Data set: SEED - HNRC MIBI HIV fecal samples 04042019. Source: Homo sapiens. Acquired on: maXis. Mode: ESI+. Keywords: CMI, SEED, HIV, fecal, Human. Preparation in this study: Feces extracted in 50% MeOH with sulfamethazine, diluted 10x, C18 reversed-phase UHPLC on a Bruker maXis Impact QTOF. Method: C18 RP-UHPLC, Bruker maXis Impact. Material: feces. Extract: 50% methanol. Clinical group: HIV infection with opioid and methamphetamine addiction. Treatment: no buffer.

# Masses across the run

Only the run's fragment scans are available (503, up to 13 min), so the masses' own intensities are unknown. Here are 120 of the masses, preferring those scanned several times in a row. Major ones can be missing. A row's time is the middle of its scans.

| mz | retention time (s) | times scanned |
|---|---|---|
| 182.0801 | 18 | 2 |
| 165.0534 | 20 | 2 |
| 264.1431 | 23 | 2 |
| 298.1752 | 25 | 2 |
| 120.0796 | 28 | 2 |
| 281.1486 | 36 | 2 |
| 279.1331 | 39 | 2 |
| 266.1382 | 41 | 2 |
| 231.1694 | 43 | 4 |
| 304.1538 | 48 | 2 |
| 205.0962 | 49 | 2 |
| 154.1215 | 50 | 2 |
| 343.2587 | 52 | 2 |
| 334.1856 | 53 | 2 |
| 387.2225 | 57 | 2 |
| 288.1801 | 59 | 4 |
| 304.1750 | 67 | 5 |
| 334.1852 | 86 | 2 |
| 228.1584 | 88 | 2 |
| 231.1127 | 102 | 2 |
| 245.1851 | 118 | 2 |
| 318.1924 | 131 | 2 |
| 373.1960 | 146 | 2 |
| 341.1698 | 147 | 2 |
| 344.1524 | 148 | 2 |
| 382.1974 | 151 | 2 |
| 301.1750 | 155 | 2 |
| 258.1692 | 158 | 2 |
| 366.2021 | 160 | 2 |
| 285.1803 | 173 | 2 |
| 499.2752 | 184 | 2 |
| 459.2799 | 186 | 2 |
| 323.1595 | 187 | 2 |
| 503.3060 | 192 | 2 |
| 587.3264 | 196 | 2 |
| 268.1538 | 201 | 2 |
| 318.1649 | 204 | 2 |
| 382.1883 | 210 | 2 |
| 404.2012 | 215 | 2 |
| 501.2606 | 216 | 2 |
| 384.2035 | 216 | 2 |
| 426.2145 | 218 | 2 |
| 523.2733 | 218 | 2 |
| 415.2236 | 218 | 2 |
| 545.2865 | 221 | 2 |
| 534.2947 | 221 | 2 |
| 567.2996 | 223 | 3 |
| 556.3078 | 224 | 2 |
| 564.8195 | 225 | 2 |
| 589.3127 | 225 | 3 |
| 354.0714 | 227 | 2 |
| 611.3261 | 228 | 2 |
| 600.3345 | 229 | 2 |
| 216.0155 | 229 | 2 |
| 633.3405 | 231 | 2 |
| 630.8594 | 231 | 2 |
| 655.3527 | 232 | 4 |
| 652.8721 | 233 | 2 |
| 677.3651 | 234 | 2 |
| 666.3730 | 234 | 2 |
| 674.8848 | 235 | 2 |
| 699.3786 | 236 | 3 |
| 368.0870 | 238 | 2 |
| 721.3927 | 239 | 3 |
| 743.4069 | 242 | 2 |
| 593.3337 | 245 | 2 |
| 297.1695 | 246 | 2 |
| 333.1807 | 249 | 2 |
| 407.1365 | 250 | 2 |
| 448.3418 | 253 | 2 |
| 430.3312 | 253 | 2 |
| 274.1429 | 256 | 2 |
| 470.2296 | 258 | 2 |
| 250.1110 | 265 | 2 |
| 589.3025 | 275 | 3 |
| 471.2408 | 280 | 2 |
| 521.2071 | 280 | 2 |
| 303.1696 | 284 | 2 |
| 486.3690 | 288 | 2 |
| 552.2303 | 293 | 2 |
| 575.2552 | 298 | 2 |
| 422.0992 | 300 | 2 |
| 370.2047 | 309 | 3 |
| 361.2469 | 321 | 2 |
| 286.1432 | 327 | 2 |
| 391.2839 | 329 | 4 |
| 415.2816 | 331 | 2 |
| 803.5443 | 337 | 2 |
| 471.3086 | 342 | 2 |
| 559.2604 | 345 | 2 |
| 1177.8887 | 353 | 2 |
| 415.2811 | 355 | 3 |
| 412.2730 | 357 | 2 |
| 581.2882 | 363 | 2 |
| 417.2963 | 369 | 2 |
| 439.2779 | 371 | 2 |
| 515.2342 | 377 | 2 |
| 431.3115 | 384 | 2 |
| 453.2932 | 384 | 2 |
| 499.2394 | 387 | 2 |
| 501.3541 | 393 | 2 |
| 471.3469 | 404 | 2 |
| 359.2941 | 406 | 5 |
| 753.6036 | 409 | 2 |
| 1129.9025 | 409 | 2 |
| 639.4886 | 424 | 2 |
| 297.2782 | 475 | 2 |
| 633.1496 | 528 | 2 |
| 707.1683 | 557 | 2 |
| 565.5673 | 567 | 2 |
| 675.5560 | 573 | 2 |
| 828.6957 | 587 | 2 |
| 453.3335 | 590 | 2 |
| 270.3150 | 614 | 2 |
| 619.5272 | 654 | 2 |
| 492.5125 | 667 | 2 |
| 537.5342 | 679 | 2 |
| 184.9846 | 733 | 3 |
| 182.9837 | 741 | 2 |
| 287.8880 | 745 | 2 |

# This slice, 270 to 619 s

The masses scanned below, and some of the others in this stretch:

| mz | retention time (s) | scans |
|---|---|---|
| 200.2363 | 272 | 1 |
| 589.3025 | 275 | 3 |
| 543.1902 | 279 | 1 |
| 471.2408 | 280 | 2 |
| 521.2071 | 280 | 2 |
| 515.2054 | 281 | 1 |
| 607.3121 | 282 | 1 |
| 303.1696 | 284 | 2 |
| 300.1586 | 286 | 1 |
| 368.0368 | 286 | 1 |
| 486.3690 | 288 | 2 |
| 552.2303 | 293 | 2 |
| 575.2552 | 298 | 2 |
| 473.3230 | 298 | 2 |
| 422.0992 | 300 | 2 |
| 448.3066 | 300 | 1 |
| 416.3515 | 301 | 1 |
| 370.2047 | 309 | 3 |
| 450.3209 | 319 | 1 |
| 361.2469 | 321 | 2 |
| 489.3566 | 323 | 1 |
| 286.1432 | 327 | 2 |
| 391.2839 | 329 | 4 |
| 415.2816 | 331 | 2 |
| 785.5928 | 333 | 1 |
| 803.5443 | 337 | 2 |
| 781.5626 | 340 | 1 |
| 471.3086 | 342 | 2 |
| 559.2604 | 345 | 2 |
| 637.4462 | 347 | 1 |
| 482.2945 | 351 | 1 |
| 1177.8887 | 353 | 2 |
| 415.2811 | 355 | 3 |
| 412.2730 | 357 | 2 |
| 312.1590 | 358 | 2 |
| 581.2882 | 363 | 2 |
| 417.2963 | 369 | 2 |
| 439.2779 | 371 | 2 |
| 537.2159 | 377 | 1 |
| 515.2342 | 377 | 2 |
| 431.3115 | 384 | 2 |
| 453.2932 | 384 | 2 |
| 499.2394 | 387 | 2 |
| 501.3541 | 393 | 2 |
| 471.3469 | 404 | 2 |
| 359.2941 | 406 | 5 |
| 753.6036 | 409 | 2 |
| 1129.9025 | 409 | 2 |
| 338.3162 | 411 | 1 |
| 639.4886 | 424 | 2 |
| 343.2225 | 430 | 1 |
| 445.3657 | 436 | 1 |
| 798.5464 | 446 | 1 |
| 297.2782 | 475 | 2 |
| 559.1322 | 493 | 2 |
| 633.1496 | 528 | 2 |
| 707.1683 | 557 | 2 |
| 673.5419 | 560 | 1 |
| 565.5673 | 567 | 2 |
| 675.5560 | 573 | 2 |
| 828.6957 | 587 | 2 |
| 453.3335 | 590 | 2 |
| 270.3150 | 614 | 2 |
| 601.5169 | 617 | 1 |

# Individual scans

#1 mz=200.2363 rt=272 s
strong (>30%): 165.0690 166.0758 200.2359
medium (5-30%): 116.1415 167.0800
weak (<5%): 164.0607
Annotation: Composition C13H30N+; not identified further. A better scan would help confirm this. Much of the strong signal is not assigned to this ion.

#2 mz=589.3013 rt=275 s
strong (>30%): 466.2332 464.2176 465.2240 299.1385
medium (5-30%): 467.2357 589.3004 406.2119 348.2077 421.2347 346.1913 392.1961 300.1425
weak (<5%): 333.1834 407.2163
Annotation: C33H41N4O6+; most likely C33H40N4O6 as [M+H]+. No structure assigned. (p = 0.86). Likely class: Tetrapyrroles and derivatives.
Chance of each structure for C33H40N4O6 [M+H]+: CC=C1C(=CC2=NC(=Cc3[nH]c(CC4NC(=O)C(CC)=C4C)c(C)c3CCC(=O)O)C(CCC(=O)O)=C2C)NC(=O)C1C (in silico) (13%) | something else (87%)
Fragment ions: 589.3004 C33H41N4O6+ precursor | 466.2332 C31H32NO3+ | 465.2240 C28H33O6+ | 464.2176 C31H30NO3+ | 333.1834 C23H25O2+ | 299.1385 C20H17N3+•

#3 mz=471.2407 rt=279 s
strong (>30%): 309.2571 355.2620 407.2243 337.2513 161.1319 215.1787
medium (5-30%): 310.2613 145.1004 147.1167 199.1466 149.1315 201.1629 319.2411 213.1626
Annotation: C24H39O7S+; most likely C24H38O7S as [M+H]+. No structure assigned.

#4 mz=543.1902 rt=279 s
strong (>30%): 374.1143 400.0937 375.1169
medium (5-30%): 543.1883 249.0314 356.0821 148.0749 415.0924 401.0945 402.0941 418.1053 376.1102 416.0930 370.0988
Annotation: Tentatively CCC1=C(C)CN(C(=O)NCCc2ccc(S(=O)(=O)NC(=O)NC3CCC(C(=O)O)CC3)cc2)C1=O (C24H32N4O7S, [M+Na]+). Another ion of the same compound would help confirm this. (p = 0.62).
Fragment ions: 543.1883 C24H32N4NaO7S+ precursor | 402.0941 C18H21NNaO6S+ | 148.0749 C9H10NO+

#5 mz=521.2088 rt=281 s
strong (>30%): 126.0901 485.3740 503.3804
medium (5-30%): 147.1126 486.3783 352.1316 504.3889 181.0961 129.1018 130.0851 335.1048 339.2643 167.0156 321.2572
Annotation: Comes out with scan 4, and the two masses fit one molecule, C24H32N4O7S, as [M+Na]+ there and [M+H]+ here. Without that clue: Small ions: 130.0851 C6H12NO2+, 129.1018 C6H13N2O+, 126.0901 C7H12NO+.

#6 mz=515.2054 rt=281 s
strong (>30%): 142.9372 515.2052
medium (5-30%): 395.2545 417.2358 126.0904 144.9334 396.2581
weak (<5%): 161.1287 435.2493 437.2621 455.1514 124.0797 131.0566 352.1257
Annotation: Elutes with scan 3, and the two masses fit one molecule, C24H38O7S, as [M+H]+ there and [M+2Na-H]+ here. Going by this scan only: Tentative composition C29H33ClN2NaO3+. Another ion of the same compound would help confirm this. Much of the strong signal is not assigned to this ion.

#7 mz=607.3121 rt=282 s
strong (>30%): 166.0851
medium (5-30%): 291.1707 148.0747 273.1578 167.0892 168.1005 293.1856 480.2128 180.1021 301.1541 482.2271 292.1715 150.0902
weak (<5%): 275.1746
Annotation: Tentative composition C33H43N4O7+. (p = 0.88). Likely class: Tetrapyrroles and derivatives.
Fragment ions: 482.2271 C31H32NO4+ | 480.2128 C31H30NO4+ | 293.1856 C19H23N3+• | 291.1707 C19H21N3+• | 273.1578 C16H21N2O2+ | 168.1005 C9H14NO2+ | 166.0851 C9H12NO2+ | 150.0902 C9H12NO+ | 148.0747 C9H10NO+

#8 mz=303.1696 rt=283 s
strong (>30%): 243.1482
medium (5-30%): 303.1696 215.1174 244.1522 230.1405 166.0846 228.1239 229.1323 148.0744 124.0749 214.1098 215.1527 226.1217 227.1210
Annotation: [M+H]+ of C17H22N2O3; a weak lead is CCC1=C(C)C(=O)NC1=Cc1[nH]c(C)c(CCC(=O)O)c1C or something close to it. (p = 0.52). Likely class: Tetrapyrroles and derivatives.
Chance of each structure for C17H22N2O3 [M+H]+: CCC1=C(C)C(=O)NC1=Cc1[nH]c(C)c(CCC(=O)O)c1C (10%) | CCC1=C(CC)C(=Cc2[nH]cc(CCC(=O)O)c2C)NC1=O (4%) | CCC1=C(C)C(=O)NC1=Cc1cc(C)c(CCCC(=O)O)[nH]1 (3%) | something else (83%)
Fragment ions: 303.1696 C17H23N2O3+ precursor | 243.1482 C15H19N2O+ (loss of C2H4O2) | 230.1405 C14H18N2O+• | 229.1323 C14H17N2O+ (loss of C3H6O2) | 228.1239 C14H16N2O+• | 226.1217 C15H16NO+ (loss of C2H7NO2) | 215.1527 C14H19N2+ (loss of C3H4O3) | 166.0846 C9H12NO2+ | 148.0744 C9H10NO+ | 124.0749 C7H10NO+

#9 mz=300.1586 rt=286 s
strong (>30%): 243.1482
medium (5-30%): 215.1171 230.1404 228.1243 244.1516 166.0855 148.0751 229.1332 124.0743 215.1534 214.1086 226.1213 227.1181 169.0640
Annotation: Composition C18H22NO3+; not identified further. A better scan would help confirm this. Much of the strong signal is not assigned to this ion.

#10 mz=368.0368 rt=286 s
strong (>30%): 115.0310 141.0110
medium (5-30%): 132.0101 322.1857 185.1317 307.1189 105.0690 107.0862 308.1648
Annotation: C14H14N3O5S2+; most likely C14H13N3O5S2 as [M+H]+. No structure assigned. (p = 0.71).
Chance of each structure for C14H13N3O5S2 [M+H]+: 5'-Hydroxy meloxicam, Cc1cnc(NC(=O)C2=C(O)c3c(O)cccc3S(=O)(=O)N2C)s1 (11%) | Cc1cnc(NC(=O)C2=C(O)c3cc(O)ccc3S(=O)(=O)N2C)s1 (in silico) (3%) | something else (86%)
Fragment ions: 141.0110 C5H5N2OS+ | 132.0101 C4H6NO2S+ | 115.0310 C4H7N2S+ | 105.0690 C8H9+

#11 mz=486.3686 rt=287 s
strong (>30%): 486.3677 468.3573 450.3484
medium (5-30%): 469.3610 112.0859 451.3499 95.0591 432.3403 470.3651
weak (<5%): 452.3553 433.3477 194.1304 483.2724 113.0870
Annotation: Small ions: 112.0859 C5H10N3+, 95.0591 C5H7N2+.

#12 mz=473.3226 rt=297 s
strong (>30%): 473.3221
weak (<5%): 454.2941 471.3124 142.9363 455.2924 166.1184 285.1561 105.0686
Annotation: Tentative composition C27H46NaO5+. Another ion of the same compound would help confirm this.

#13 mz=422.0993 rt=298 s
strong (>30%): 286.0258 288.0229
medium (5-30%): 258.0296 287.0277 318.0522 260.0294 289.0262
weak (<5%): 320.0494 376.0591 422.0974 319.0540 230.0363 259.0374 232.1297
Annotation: Likely O-Des[2-aminoethyl]-O-carboxymethyl dehydroamlodipine, CCOC(=O)c1c(COCC(=O)O)nc(C)c(C(=O)OC)c1-c1ccccc1Cl (C20H20ClNO7, [M+H]+).

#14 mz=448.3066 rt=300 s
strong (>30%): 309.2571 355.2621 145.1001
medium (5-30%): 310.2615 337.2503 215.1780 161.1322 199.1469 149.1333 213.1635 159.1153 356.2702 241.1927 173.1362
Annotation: Tentative composition C26H42NO5+. A better scan would help confirm this.

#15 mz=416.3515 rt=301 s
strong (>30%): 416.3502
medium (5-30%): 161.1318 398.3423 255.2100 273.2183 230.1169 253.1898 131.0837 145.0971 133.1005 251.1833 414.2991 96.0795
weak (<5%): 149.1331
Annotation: [M+H]+ of C27H45NO2; probably Tomatidine, CC1CCC2(NC1)OC1CC3C4CCC5CC(O)CCC5(C)C4CCC3(C)C1C2C or a near isomer.

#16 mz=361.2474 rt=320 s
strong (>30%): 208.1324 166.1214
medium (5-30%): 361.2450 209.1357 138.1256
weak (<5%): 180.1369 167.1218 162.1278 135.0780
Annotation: C21H33N2O3+; most likely C21H32N2O3 as [M+H]+. No structure assigned. (p = 0.72).
Chance of each structure for C21H32N2O3 [M+H]+: O=C(CN1CC2(CCCCC2)CC1=O)CN1CC2(CCCCC2)CC1=O (in silico) (13%) | something else (87%)
Fragment ions: 361.2450 C21H33N2O3+ precursor | 208.1324 C12H18NO2+ | 180.1369 C11H18NO+ | 166.1214 C10H16NO+ | 138.1256 C9H16N+

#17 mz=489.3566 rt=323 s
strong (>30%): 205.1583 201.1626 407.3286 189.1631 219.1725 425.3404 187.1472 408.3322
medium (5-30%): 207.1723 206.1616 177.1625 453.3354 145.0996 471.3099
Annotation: Composition C30H49O5+; not identified further. (p = 1.00).
Fragment ions: 407.3286 C29H43O+ | 219.1725 C15H23O+ | 207.1723 C14H23O+ | 201.1626 C15H21+ | 189.1631 C14H21+ | 187.1472 C14H19+ | 177.1625 C13H21+ | 145.0996 C11H13+

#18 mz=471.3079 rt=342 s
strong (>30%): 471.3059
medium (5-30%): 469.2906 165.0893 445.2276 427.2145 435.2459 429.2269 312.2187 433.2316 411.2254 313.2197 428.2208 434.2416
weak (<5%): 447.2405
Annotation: Composition C27H44NaO5+; not identified further. Another ion of the same compound would help confirm this.

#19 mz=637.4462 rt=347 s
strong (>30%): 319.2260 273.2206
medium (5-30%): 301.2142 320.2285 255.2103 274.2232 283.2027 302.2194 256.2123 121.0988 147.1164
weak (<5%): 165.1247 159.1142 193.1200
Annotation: Tentative composition C40H61O6+. Another ion of the same compound would help confirm this.

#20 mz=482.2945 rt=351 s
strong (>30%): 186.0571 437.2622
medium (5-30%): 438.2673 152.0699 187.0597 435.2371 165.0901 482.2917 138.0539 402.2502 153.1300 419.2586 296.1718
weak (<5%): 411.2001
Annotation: Small ions: 165.0901 C10H13O2+, 152.0699 C8H10NO2+, 138.0539 C7H8NO2+.

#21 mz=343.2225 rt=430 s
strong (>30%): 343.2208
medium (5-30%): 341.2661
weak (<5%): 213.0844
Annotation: Tentative composition C20H32NaO3+. A better scan would help confirm this.

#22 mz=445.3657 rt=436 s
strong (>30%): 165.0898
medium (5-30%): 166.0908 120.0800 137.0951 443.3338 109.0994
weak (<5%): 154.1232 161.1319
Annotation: Tentative formulas, best first: C29H49O3+, score 0.37. Small ions: 137.0951 C9H13O+, 120.0800 C8H10N+.

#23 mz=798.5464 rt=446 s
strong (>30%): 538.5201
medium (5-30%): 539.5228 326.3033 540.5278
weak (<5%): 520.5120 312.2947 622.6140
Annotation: Tentatively the lipid PI-Cer 34:0;O3 (C40H80NO12P, [M+H]+). (p = 0.60).
Fragment ions: 326.3033 C20H40NO2+

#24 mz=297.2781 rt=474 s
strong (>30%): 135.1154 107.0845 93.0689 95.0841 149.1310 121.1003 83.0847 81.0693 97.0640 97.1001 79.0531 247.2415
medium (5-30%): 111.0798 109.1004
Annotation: C19H37O2+; most likely C19H36O2 as [M+H]+. No structure assigned. (p = 0.83). Likely class: Fatty Acyls.
Fragment ions: 149.1310 C11H17+ | 135.1154 C10H15+ | 121.1003 C9H13+ | 111.0798 C7H11O+ | 109.1004 C8H13+ | 107.0845 C8H11+ | 97.1001 C7H13+ | 97.0640 C6H9O+ | 95.0841 C7H11+ | 93.0689 C7H9+ | 83.0847 C6H11+ | 81.0693 C6H9+ | 79.0531 C6H7+

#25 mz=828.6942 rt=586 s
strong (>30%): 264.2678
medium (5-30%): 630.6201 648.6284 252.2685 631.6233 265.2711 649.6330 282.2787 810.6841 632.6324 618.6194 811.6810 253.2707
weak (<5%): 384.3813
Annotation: Tentative composition C48H94NO9+. A better scan would help confirm this.

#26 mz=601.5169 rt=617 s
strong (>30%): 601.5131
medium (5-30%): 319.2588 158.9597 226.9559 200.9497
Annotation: Tentative composition C39H69O4+. A better scan would help confirm this.

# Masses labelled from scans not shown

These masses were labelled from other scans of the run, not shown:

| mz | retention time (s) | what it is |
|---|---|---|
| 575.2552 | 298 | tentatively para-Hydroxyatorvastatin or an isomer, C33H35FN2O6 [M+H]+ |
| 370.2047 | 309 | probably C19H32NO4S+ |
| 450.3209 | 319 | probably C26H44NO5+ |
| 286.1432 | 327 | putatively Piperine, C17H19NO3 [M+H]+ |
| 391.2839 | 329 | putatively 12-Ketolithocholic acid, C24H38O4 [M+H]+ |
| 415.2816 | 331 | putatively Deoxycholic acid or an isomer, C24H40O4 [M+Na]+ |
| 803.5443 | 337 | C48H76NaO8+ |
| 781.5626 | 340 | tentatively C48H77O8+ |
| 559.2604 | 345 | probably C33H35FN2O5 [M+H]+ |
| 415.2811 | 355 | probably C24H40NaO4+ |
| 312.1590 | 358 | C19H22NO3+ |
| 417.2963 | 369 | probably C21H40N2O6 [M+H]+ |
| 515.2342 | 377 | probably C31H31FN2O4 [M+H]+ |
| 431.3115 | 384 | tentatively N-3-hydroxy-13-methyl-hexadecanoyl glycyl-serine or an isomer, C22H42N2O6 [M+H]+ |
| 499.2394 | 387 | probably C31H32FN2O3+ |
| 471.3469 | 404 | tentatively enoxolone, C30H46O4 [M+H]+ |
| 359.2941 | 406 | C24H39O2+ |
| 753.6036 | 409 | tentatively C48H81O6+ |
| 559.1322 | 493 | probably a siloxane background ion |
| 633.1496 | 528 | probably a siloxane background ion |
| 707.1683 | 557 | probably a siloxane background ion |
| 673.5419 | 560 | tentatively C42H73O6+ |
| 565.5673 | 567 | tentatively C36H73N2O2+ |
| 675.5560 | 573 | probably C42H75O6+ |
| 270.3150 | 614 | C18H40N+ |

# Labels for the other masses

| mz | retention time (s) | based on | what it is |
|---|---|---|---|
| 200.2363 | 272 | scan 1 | probably C13H30N+ (the spectrum may be mixed) |
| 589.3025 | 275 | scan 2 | probably C33H40N4O6 [M+H]+ |
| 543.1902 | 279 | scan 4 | tentatively CCC1=C(C)CN(C(=O)NCCc2ccc(S(=O)(=O)NC(=O)NC3CCC(C(=O)O)CC3)cc2)C1=O, C24H32N4O7S [M+Na]+ |
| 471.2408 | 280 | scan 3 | probably C24H38O7S [M+H]+ |
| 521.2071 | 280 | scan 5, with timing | probably [M+H]+ of the molecule that gives 543.1902 (C24H32N4O7S) |
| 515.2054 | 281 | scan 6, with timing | tentatively C29H33ClN2NaO3+ (the spectrum may be mixed), though it may just be [M+2Na-H]+ of the molecule that gives 471.2408 (C24H38O7S) |
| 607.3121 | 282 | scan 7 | tentatively C33H43N4O7+ |
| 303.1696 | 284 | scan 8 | tentatively CCC1=C(C)C(=O)NC1=Cc1[nH]c(C)c(CCC(=O)O)c1C or an isomer, C17H22N2O3 [M+H]+ |
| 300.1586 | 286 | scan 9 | probably C18H22NO3+ (the spectrum may be mixed) |
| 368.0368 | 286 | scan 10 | probably C14H13N3O5S2 [M+H]+ |
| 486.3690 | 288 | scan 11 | unknown |
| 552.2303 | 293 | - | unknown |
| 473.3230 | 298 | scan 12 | tentatively C27H46NaO5+ |
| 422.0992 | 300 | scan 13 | likely O-Des[2-aminoethyl]-O-carboxymethyl dehydroamlodipine, C20H20ClNO7 [M+H]+ |
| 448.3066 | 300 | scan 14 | tentatively C26H42NO5+ |
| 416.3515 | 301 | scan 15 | likely Tomatidine or an isomer, C27H45NO2 [M+H]+ |
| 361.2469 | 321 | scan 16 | probably C21H32N2O3 [M+H]+ |
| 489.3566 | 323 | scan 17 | C30H49O5+ |
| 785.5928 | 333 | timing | probably [2M+H]+ of the molecule that gives 415.2816 (putatively Deoxycholic acid or an isomer) |
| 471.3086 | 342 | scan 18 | probably C27H44NaO5+ |
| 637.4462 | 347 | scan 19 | tentatively C40H61O6+ |
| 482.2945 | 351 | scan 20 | unknown |
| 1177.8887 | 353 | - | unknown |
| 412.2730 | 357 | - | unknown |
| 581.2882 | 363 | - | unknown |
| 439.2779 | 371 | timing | probably [M+Na]+ of the molecule that gives 417.2963 (C21H40N2O6) |
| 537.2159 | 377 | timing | probably [M+Na]+ of the molecule that gives 515.2342 (C31H31FN2O4) |
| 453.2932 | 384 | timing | probably [M+Na]+ of the molecule that gives 431.3115 (C22H42N2O6) |
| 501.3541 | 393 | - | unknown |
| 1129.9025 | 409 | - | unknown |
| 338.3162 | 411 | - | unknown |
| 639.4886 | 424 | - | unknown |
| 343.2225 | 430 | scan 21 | tentatively C20H32NaO3+ |
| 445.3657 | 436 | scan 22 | unknown |
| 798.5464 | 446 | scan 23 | tentatively PI-Cer 34:0;O3, C40H80NO12P [M+H]+ |
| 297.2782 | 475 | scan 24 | probably C19H36O2 [M+H]+ |
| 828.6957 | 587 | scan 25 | tentatively C48H94NO9+ |
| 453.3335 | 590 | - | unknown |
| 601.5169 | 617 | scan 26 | tentatively C39H69O4+ |

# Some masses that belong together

- At 279 s, 2 masses probably come from one molecule, tentatively CCC1=C(C)CN(C(=O)NCCc2ccc(S(=O)(=O)NC(=O)NC3CCC(C(=O)O)CC3)cc2)C1=O (C24H32N4O7S): 543.1902 [M+Na]+ and 521.2071 [M+H]+.
- At 331 s, 2 masses probably come from one molecule, putatively Deoxycholic acid or an isomer (C24H40O4): 415.2816 [M+Na]+ and 785.5928 [2M+H]+.
- At 369 s, 2 masses probably come from one molecule, C21H40N2O6: 417.2963 [M+H]+ and 439.2779 [M+Na]+.
- At 377 s, 2 masses probably come from one molecule, C31H31FN2O4: 515.2342 [M+H]+ and 537.2159 [M+Na]+.
- At 384 s, 2 masses probably come from one molecule, tentatively N-3-hydroxy-13-methyl-hexadecanoyl glycyl-serine or an isomer (C22H42N2O6): 431.3115 [M+H]+ and 453.2932 [M+Na]+.